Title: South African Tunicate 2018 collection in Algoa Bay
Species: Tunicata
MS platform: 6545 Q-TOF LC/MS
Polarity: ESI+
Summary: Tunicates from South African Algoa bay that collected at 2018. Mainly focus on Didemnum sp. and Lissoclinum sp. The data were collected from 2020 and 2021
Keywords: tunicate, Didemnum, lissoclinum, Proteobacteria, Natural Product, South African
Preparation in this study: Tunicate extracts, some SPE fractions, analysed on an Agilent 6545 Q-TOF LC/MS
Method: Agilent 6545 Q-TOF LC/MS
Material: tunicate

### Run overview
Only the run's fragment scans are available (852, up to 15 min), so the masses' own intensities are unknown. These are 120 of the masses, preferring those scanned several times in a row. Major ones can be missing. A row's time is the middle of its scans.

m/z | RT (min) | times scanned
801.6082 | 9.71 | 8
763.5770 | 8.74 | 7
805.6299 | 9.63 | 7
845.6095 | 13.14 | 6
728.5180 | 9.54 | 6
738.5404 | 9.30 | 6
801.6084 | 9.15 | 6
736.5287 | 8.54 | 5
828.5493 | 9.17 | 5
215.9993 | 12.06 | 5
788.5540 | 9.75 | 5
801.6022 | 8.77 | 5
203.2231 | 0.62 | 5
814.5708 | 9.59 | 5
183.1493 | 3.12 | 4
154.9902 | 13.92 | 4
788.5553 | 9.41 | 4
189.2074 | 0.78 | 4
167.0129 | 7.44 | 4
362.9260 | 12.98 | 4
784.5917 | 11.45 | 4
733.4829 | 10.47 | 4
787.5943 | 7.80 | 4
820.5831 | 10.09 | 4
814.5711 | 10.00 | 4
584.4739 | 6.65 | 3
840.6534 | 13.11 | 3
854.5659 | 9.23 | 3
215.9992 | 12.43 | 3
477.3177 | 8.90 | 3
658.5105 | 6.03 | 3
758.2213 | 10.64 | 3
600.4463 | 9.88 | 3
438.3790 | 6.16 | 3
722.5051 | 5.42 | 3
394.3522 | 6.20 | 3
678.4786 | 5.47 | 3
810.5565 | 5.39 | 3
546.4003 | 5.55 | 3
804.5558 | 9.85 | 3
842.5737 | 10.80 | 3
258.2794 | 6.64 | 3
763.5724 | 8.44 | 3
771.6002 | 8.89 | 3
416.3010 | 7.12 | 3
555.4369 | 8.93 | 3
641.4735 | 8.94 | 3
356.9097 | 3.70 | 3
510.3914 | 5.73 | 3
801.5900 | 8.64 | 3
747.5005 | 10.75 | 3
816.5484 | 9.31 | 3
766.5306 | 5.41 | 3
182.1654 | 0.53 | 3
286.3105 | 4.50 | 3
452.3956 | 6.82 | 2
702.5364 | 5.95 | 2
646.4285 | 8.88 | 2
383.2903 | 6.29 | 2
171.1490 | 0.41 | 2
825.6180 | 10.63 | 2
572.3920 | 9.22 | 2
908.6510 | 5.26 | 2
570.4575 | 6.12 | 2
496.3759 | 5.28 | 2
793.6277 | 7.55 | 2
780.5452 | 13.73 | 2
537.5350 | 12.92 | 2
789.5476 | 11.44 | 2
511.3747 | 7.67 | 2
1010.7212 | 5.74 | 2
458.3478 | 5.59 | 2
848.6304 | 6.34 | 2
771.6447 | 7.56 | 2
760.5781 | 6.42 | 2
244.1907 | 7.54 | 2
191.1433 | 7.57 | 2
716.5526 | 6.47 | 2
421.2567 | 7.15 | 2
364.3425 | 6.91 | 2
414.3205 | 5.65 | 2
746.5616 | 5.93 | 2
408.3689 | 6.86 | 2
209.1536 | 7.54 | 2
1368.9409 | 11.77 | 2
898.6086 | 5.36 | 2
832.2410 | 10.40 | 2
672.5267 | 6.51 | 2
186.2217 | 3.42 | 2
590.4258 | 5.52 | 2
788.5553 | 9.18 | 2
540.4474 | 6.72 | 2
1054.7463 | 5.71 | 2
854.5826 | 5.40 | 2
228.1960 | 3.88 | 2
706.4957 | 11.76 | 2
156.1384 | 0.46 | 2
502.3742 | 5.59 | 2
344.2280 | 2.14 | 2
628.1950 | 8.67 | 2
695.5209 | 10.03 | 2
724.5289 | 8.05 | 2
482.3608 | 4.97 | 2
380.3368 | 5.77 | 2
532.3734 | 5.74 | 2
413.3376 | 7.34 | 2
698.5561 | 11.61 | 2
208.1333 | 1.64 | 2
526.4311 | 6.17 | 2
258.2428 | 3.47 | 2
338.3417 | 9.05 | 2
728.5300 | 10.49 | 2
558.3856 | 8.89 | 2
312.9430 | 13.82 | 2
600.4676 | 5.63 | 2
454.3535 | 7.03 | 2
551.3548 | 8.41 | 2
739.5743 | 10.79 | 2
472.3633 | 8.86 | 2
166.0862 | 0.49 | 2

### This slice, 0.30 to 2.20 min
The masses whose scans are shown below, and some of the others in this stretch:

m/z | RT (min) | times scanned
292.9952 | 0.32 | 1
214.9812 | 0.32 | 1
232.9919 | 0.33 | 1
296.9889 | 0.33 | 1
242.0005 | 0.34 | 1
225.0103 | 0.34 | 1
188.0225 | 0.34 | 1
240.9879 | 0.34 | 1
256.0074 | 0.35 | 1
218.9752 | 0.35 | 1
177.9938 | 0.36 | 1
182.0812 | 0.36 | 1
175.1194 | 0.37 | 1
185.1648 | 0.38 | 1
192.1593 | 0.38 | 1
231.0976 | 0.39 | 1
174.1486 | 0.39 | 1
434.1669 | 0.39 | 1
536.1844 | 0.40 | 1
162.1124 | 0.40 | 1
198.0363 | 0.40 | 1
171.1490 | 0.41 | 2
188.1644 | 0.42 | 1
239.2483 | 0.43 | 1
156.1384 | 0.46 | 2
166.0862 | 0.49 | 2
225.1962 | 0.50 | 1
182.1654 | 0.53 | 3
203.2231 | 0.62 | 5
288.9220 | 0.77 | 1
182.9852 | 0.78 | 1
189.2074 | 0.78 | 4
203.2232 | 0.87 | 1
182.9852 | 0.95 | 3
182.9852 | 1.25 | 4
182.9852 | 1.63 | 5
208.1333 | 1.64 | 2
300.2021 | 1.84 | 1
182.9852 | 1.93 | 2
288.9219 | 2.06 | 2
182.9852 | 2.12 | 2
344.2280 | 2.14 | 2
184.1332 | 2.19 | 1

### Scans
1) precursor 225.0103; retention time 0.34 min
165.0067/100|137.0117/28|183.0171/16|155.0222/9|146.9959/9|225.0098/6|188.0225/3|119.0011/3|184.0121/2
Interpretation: Tentative composition C7H10KN2O2S+.
Fragment ions:
137.0117 C4H6KN2O+ loss of C3H4OS
146.9959 C5H4KN2O+ loss of C2H6OS
155.0222 C4H8KN2O2+ loss of C3H2S
165.0067 C5H6KN2O2+ loss of C2H4S
225.0098 precursor

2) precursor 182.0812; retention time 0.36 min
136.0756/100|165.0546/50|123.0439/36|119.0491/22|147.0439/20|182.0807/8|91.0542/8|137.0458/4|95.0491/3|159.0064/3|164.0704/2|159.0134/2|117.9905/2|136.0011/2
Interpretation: Putatively Tyrosine (C9H11NO3, [M+H]+): NC(Cc1ccc(O)cc1)C(=O)O.
Fragment ions:
91.0542 C7H7+ loss of C2H5NO3
95.0491 C6H7O+ loss of C3H5NO2
119.0491 C8H7O+ loss of CH5NO2
123.0439 C7H7O2+ loss of C2H5NO
136.0756 C8H10NO+ loss of CH2O2
147.0439 C9H7O2+ loss of H2O + NH3
165.0546 C9H9O3+ loss of NH3
182.0807 precursor

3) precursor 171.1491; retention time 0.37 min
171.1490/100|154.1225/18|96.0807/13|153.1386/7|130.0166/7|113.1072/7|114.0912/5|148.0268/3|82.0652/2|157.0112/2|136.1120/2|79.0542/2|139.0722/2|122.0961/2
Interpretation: C9H19N2O+; most likely C9H18N2O as [M+H]+. No structure assigned.
Fragment ions:
79.0542 C6H7+
82.0652 C5H8N+ loss of C4H11NO
96.0807 C6H10N+ loss of C3H9NO
113.1072 C6H13N2+ loss of C3H6O
114.0912 C6H12NO+ loss of C3H7N
122.0961 C8H12N+
136.1120 C9H14N+ loss of H2O + NH3
153.1386 C9H17N2+ loss of H2O
154.1225 C9H16NO+ loss of NH3
171.1490 precursor

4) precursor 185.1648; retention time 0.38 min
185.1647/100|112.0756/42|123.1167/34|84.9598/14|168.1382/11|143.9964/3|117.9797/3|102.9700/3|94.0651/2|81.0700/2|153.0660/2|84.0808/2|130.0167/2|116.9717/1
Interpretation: Ion formula C10H21N2O+; adduct and structure open.
Fragment ions:
81.0700 C6H9+
94.0651 C6H8N+
112.0756 C6H10NO+ loss of C4H11N
123.1167 C9H15+ loss of CH6N2O
168.1382 C10H18NO+ loss of NH3
185.1647 precursor

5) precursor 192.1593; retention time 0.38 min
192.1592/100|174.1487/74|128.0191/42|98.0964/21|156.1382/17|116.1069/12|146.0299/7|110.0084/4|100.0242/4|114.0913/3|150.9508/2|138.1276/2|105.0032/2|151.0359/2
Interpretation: Triisopropanolamine, CC(O)CN(CC(C)O)CC(C)O; C9H21NO3, [M+H]+. No standard was run. Likely class: Organonitrogen compounds.
Chance of each structure for C9H21NO3 [M+H]+:
Triisopropanolamine, CC(O)CN(CC(C)O)CC(C)O: 91%
something else: 9%
Fragment ions:
98.0964 C6H12N+
114.0913 C6H12NO+
116.1069 C6H14NO+ loss of C3H8O2
156.1382 C9H18NO+ loss of 2 H2O
174.1487 C9H20NO2+ loss of H2O
192.1592 precursor

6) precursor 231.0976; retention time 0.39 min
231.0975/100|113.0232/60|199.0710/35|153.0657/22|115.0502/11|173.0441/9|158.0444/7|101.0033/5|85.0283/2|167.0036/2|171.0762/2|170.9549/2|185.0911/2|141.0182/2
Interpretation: Ion formula C9H15N2O5+; adduct and structure open.
Fragment ions:
85.0283 C4H5O2+
113.0232 C5H5O3+
115.0502 C4H7N2O2+
153.0657 C7H9N2O2+ loss of C2H6O3
158.0444 C6H8NO4+ loss of C3H7NO
173.0441 C7H9O5+ loss of C2H6N2
199.0710 C8H11N2O4+ loss of CH4O
231.0975 precursor

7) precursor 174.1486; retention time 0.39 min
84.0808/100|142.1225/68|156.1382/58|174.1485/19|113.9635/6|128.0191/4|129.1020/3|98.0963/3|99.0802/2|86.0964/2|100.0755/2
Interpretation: Ion formula C9H20NO2+; adduct and structure open.
Fragment ions:
84.0808 C5H10N+ loss of C4H10O2
142.1225 C8H16NO+ loss of CH4O
156.1382 C9H18NO+ loss of H2O
174.1485 precursor

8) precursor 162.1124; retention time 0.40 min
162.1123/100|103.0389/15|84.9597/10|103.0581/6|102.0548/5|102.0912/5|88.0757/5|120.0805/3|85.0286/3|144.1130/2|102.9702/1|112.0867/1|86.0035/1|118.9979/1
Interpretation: Ion formula C7H16NO3+; adduct and structure open.
Fragment ions:
85.0286 C4H5O2+
88.0757 C4H10NO+ loss of C3H6O2
102.0548 C4H8NO2+ loss of C3H8O
102.0912 C5H12NO+ loss of C2H4O2
103.0389 C4H7O3+ loss of C3H9N
162.1123 precursor

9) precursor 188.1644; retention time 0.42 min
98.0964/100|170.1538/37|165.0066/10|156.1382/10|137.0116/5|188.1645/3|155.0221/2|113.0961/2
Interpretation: Ion formula C10H22NO2+; adduct and structure open.
Fragment ions:
98.0964 C6H12N+ loss of C4H10O2
156.1382 C9H18NO+ loss of CH4O
170.1538 C10H20NO+ loss of H2O
188.1645 precursor

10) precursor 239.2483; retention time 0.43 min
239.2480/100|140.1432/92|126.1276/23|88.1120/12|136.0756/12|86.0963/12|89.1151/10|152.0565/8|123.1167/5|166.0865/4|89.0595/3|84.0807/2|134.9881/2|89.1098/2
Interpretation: C15H31N2+; most likely C15H30N2 as [M+H]+. No structure assigned.
Fragment ions:
86.0963 C5H12N+
88.1120 C5H14N+
123.1167 C9H15+
126.1276 C8H16N+
140.1432 C9H18N+ loss of C6H13N
239.2480 precursor

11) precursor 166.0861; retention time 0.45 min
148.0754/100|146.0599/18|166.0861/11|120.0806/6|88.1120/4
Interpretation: Ion formula C9H12NO2+; adduct and structure open.
Fragment ions:
120.0806 C8H10N+ loss of CH2O2
148.0754 C9H10NO+ loss of H2O
166.0861 precursor

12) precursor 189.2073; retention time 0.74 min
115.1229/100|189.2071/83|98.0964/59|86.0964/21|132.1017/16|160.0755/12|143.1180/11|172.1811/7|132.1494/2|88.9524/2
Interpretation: [M+H]+ of C9H24N4, probably NCCCNCCCNCCCN.
Chance of each structure for C9H24N4 [M+H]+:
NCCCNCCCNCCCN: 78%
something else: 22%
Fragment ions:
86.0964 C5H12N+
98.0964 C6H12N+
115.1229 C6H15N2+ (piece *CCCNCCCN)
172.1811 C9H22N3+ loss of NH3
189.2071 precursor

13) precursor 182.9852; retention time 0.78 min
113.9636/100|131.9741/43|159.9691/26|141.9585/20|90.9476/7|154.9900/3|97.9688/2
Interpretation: Likely inorganic or metal-containing ion.

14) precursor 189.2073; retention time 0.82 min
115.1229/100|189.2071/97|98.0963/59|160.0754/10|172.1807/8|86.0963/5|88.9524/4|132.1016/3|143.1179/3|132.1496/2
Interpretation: [M+H]+ of C9H24N4, probably NCCCNCCCNCCCN. Likely class: Organonitrogen compounds.
Chance of each structure for C9H24N4 [M+H]+:
NCCCNCCCNCCCN: 78%
something else: 22%
Fragment ions:
86.0963 C5H12N+
98.0963 C6H12N+
115.1229 C6H15N2+ (piece *CCCNCCCN)
172.1807 C9H22N3+ loss of NH3
189.2071 precursor

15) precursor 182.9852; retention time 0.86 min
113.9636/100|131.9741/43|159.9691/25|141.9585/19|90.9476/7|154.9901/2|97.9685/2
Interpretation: Likely inorganic or metal-containing ion.

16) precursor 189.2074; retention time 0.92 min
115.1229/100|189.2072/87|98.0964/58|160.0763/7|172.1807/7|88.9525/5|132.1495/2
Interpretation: [M+H]+ of C9H24N4, probably NCCCNCCCNCCCN.
Chance of each structure for C9H24N4 [M+H]+:
NCCCNCCCNCCCN: 78%
something else: 22%
Fragment ions:
98.0964 C6H12N+
115.1229 C6H15N2+ (piece *CCCNCCCN)
172.1807 C9H22N3+ loss of NH3
189.2072 precursor

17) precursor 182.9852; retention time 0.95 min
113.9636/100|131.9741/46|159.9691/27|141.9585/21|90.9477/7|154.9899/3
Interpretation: Likely inorganic or metal-containing ion.

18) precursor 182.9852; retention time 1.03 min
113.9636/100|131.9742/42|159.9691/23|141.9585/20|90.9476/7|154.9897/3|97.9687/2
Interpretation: Likely inorganic or metal-containing ion.

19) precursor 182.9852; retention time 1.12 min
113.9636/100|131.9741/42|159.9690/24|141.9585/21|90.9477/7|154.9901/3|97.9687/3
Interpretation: Likely inorganic or metal-containing ion.

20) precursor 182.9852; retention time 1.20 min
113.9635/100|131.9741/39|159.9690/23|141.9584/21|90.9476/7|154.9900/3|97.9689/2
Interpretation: Likely inorganic or metal-containing ion.

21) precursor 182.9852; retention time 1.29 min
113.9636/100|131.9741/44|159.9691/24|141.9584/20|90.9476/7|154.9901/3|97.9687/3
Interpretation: Likely inorganic or metal-containing ion.

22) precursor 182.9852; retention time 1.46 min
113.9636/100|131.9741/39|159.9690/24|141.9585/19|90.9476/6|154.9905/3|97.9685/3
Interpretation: Likely inorganic or metal-containing ion.

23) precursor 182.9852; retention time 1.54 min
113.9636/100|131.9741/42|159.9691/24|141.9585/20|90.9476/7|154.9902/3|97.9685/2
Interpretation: Likely inorganic or metal-containing ion.

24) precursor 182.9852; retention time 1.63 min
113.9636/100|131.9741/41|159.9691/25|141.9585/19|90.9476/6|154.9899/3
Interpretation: Likely inorganic or metal-containing ion.

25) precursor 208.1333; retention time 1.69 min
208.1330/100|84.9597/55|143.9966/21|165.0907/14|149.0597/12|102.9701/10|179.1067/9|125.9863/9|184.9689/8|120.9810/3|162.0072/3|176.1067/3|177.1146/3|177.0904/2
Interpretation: Ion formula C12H18NO2+; adduct and structure open.

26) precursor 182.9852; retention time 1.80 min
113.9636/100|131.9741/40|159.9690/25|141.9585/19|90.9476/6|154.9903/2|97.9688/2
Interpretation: Likely inorganic or metal-containing ion.

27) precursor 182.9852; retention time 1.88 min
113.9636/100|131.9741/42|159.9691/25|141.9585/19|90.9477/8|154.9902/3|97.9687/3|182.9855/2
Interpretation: Likely inorganic or metal-containing ion.

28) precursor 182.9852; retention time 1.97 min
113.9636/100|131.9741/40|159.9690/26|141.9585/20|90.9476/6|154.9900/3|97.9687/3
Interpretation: Likely inorganic or metal-containing ion.

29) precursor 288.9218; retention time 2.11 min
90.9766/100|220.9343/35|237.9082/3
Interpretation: Likely inorganic or metal-containing ion.

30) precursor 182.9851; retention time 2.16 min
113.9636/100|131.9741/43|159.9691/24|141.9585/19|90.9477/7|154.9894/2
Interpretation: Likely inorganic or metal-containing ion.

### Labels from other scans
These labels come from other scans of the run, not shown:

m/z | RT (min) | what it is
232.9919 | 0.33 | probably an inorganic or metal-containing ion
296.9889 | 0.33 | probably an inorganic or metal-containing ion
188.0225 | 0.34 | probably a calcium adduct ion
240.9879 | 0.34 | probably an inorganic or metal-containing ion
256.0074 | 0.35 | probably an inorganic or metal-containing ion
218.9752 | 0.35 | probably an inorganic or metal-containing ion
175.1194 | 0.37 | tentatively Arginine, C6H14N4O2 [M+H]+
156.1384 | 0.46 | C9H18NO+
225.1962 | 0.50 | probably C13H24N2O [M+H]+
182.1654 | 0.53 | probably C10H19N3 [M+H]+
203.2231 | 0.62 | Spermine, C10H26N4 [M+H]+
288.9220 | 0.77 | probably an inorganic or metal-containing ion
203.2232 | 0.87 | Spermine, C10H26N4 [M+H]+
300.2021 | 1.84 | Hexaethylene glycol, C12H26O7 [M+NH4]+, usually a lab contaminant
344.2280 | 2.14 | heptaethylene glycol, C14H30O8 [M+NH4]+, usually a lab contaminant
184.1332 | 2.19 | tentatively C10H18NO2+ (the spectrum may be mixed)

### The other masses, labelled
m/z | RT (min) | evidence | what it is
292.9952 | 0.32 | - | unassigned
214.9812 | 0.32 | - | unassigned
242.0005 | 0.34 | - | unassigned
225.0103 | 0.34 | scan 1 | tentatively C7H10KN2O2S+
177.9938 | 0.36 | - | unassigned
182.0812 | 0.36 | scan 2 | putatively Tyrosine, C9H11NO3 [M+H]+
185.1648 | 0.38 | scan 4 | C10H21N2O+
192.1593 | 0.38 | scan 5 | Triisopropanolamine, C9H21NO3 [M+H]+, usually a lab contaminant
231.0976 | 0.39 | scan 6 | C9H15N2O5+
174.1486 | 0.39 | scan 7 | C9H20NO2+
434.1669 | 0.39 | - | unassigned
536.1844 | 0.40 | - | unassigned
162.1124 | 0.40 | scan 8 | C7H16NO3+
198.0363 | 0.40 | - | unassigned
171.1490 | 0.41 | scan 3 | probably C9H18N2O [M+H]+
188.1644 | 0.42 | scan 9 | C10H22NO2+
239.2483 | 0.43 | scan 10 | probably C15H30N2 [M+H]+
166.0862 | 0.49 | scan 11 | C9H12NO2+
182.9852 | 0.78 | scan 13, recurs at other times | probably an inorganic or metal-containing ion (perhaps background, or a peak's tail)
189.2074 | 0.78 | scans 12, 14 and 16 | likely NCCCNCCCNCCCN, C9H24N4 [M+H]+, usually a lab contaminant
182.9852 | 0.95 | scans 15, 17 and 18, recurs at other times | probably an inorganic or metal-containing ion (perhaps background, or a peak's tail)
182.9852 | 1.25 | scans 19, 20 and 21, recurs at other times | probably an inorganic or metal-containing ion (perhaps background, or a peak's tail)
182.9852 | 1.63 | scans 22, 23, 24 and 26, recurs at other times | probably an inorganic or metal-containing ion (perhaps background, or a peak's tail)
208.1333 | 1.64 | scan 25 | probably C12H18NO2+
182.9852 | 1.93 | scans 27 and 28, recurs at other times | probably an inorganic or metal-containing ion (perhaps background, or a peak's tail)
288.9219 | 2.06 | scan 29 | probably an inorganic or metal-containing ion
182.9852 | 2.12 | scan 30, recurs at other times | probably an inorganic or metal-containing ion (perhaps background, or a peak's tail)